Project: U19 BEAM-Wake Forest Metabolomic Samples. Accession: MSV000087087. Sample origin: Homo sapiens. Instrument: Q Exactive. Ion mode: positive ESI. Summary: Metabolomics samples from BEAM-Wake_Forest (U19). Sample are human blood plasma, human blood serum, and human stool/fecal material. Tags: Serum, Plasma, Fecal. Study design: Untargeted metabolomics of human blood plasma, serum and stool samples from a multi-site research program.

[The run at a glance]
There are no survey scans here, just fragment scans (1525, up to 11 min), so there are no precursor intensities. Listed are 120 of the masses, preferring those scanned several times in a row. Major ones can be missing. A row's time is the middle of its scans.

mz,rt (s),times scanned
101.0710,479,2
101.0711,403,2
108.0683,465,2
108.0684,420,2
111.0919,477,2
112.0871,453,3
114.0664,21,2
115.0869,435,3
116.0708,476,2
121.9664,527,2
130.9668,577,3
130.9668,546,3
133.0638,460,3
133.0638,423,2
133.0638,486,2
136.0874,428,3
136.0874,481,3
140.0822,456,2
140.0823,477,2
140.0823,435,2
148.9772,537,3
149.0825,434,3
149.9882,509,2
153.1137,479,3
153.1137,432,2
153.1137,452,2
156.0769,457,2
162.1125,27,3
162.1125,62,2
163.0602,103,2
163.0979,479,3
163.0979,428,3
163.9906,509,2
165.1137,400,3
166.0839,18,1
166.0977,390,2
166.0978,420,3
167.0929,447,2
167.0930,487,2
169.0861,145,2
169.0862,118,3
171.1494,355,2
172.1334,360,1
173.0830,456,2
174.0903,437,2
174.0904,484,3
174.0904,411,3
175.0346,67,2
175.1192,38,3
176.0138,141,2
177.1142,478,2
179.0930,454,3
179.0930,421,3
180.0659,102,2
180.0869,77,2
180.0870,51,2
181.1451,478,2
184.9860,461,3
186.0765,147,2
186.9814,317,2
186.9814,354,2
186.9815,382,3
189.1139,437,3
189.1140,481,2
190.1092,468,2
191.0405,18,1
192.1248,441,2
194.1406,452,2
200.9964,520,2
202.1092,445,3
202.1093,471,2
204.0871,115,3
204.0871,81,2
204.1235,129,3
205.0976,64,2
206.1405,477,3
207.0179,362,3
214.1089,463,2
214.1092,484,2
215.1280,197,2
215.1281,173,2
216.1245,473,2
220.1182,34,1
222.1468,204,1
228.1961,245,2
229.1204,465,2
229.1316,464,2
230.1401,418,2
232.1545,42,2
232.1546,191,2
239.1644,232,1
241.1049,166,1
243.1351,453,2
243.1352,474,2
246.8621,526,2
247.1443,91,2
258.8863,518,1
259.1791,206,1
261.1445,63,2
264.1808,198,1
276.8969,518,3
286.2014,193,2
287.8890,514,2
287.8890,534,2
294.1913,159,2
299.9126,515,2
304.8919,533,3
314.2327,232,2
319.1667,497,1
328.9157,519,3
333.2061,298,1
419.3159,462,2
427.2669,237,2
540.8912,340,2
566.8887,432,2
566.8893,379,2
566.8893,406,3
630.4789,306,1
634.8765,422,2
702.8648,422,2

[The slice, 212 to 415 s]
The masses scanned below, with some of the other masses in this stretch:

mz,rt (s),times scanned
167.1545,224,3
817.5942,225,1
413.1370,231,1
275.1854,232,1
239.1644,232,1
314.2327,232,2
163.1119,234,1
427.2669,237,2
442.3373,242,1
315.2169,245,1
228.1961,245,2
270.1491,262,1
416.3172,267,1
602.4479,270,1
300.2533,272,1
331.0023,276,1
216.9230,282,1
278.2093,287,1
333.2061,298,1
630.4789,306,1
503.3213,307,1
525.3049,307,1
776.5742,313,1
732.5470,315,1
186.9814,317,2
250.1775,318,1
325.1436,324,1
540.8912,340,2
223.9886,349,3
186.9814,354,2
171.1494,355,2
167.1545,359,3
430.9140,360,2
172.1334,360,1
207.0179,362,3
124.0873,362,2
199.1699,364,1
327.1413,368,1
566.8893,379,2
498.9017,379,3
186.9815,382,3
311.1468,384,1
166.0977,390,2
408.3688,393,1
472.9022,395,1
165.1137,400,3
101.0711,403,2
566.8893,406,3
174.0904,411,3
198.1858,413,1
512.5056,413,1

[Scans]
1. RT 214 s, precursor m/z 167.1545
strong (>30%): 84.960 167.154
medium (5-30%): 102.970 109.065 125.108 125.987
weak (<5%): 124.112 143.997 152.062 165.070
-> Ion formula probably C10H19N2+. The call may need more than this one scan. Some main peaks are unassigned, so the spectrum may be mixed.

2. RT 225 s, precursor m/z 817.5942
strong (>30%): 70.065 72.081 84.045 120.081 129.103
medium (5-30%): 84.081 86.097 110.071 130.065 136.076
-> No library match. No formula scored well. Fragments with one fitting formula: 136.076 C8H10NO+, 130.065 C9H8N+, 129.103 C6H13N2O+, 120.081 C8H10N+, 110.071 C5H8N3+, 86.097 C5H12N+, 84.081 C5H10N+, 84.045 C4H6NO+, 72.081 C4H10N+, 70.065 C4H8N+.

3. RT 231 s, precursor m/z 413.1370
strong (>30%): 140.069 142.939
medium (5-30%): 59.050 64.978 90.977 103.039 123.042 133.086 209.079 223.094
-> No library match. No formula scored well. Fragments with one fitting formula: 133.086 C6H13O3+, 103.039 C4H7O3+, 59.050 C3H7O+.

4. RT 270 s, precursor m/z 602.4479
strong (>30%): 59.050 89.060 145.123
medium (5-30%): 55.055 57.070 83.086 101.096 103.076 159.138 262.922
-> [M+NH4]+ of C29H60O11; a weak lead is CCCCCOCCOCCOCCOCCOCCOCCOCCOCCOCCOCCOCCCC or something close to it. Likely class: Organooxygen compounds.
Peak assignments: m/z 55.055 C4H7+; m/z 57.070 C4H9+; m/z 59.050 C3H7O+; m/z 83.086 C6H11+; m/z 89.060 C4H9O2+; m/z 101.096 C6H13O+; m/z 103.076 C5H11O2+; m/z 145.123 C8H17O2+; m/z 159.138 C9H19O2+

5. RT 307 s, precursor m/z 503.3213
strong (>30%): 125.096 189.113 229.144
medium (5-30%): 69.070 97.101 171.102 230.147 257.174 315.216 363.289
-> C26H47O9+; most likely C26H46O9 as [M+H]+. No structure assigned.
Peak assignments: m/z 69.070 C5H9+; m/z 97.101 C7H13+; m/z 125.096 C8H13O+; m/z 171.102 C9H15O3+; m/z 189.113 C9H17O4+; m/z 229.144 C12H21O4+; m/z 315.216 C17H31O5+ (loss of C9H16O4); m/z 363.289 C23H39O3+ (loss of C3H8O6)

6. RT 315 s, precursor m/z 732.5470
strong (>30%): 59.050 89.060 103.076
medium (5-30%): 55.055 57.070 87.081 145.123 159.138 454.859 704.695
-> C36H78NO13+; most likely C36H74O13 as [M+NH4]+. No structure assigned. Likely class: Organooxygen compounds.
Peak assignments: m/z 55.055 C4H7+; m/z 57.070 C4H9+; m/z 59.050 C3H7O+; m/z 87.081 C5H11O+; m/z 89.060 C4H9O2+; m/z 103.076 C5H11O2+; m/z 145.123 C8H17O2+; m/z 159.138 C9H19O2+

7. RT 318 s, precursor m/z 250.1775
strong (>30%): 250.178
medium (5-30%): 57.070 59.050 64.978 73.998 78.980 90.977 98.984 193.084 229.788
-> Ion formula probably C13H25NNaO2+. This ion alone may not settle the call.

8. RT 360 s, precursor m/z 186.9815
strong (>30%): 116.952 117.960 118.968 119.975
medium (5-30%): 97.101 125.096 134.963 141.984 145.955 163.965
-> Likely inorganic or metal-containing ion.

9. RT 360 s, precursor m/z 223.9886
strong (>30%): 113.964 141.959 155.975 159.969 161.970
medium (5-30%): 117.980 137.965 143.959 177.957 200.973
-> Likely inorganic or metal-containing ion.

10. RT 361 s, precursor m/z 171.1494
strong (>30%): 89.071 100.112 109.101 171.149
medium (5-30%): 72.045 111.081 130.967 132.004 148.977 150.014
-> C9H19N2O+; most likely C9H18N2O as [M+H]+. No structure assigned.
Peak assignments: m/z 72.045 C3H6NO+ (loss of C6H13N); m/z 89.071 C3H9N2O+ (loss of C6H10); m/z 100.112 C6H14N+ (loss of C3H5NO); m/z 109.101 C8H13+ (loss of CH6N2O); m/z 111.081 C7H11O+ (loss of C2H8N2); m/z 171.149 C9H19N2O+ (precursor)

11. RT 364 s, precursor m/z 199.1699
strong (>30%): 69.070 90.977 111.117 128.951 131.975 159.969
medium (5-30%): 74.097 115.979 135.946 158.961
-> C12H23O2+; most likely C12H22O2 as [M+H]+. No structure assigned. Some main peaks are unassigned, so the spectrum may be mixed.

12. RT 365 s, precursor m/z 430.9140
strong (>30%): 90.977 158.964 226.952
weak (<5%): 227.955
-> Likely salt cluster ion.

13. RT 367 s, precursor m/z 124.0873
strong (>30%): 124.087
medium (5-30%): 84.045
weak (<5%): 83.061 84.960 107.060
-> Ion formula probably C6H10N3+.

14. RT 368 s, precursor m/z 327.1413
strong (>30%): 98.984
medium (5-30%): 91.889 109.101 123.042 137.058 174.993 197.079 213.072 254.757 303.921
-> Ion formula probably C14H24NaO7+. The call may need more than this one scan.
Peak assignments: m/z 109.101 C8H13+; m/z 123.042 C5H8NaO2+; m/z 137.058 C6H10NaO2+ (loss of C8H14O5); m/z 197.079 C8H14NaO4+ (loss of C6H10O3)

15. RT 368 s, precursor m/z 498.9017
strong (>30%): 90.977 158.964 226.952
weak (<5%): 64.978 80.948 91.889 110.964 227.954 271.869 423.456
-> Likely salt cluster ion.

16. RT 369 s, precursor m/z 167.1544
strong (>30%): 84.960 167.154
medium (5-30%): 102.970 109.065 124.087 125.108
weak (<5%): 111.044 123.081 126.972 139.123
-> Ion formula probably C10H19N2+. The call may need more than this one scan.

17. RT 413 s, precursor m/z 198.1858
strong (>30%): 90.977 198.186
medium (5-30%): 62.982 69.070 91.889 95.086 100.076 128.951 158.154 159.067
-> Ion formula probably C12H24NO+. A better scan would help confirm this. Some main peaks are unassigned, so the spectrum may be mixed.

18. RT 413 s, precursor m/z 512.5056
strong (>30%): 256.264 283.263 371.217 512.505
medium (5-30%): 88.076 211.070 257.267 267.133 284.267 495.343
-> Ion formula probably C32H66NO3+. The call may need more than this one scan.
Peak assignments: m/z 88.076 C4H10NO+; m/z 256.264 C16H34NO+; m/z 283.263 C18H35O2+; m/z 512.505 C32H66NO3+ (precursor)

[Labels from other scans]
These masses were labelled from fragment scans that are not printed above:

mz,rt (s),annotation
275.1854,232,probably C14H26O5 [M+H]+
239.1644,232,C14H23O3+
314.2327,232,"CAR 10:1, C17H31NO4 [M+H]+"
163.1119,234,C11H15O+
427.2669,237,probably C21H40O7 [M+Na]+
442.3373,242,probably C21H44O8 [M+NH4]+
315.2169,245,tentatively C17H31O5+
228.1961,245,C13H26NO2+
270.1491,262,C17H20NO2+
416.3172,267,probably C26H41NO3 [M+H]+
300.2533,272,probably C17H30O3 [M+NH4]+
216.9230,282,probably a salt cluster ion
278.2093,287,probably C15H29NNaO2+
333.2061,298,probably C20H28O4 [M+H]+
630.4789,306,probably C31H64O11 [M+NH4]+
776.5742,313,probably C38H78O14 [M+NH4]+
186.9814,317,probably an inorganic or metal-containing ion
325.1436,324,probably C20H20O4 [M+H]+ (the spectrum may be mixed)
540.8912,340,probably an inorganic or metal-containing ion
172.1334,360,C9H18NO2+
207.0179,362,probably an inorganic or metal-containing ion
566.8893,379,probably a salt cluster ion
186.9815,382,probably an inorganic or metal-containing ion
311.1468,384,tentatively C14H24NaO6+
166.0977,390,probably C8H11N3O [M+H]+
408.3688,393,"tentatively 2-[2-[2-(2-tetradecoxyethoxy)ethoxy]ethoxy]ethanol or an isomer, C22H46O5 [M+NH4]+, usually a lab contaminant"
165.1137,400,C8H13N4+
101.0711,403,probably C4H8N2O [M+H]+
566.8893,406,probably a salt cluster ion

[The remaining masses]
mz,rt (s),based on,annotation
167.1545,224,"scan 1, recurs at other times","tentatively C10H19N2+ (the spectrum may be mixed) (perhaps background, or a peak's tail)"
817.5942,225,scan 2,unknown
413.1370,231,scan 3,unknown
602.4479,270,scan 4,"tentatively CCCCCOCCOCCOCCOCCOCCOCCOCCOCCOCCOCCOCCCC or an isomer, C29H60O11 [M+NH4]+, usually a lab contaminant"
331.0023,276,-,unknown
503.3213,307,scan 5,probably C26H46O9 [M+H]+
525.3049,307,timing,probably [M+Na]+ of the molecule that gives 503.3213 (C26H46O9)
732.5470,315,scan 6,probably C36H74O13 [M+NH4]+
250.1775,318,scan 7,tentatively C13H25NNaO2+
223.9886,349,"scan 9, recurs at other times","probably an inorganic or metal-containing ion (perhaps background, or a peak's tail)"
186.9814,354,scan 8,probably an inorganic or metal-containing ion
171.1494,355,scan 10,probably C9H18N2O [M+H]+
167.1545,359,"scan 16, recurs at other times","tentatively C10H19N2+ (perhaps background, or a peak's tail)"
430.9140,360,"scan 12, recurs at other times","probably a salt cluster ion (perhaps background, or a peak's tail)"
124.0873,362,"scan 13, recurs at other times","tentatively C6H10N3+ (perhaps background, or a peak's tail)"
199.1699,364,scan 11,probably C12H22O2 [M+H]+ (the spectrum may be mixed)
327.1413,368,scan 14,tentatively C14H24NaO7+
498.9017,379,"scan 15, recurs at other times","probably a salt cluster ion (perhaps background, or a peak's tail)"
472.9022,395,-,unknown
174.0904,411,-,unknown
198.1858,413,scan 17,tentatively C12H24NO+ (the spectrum may be mixed)
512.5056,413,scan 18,tentatively C32H66NO3+

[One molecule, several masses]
- At 307 s, 2 masses probably come from one molecule, C26H46O9: 503.3213 [M+H]+ and 525.3049 [M+Na]+.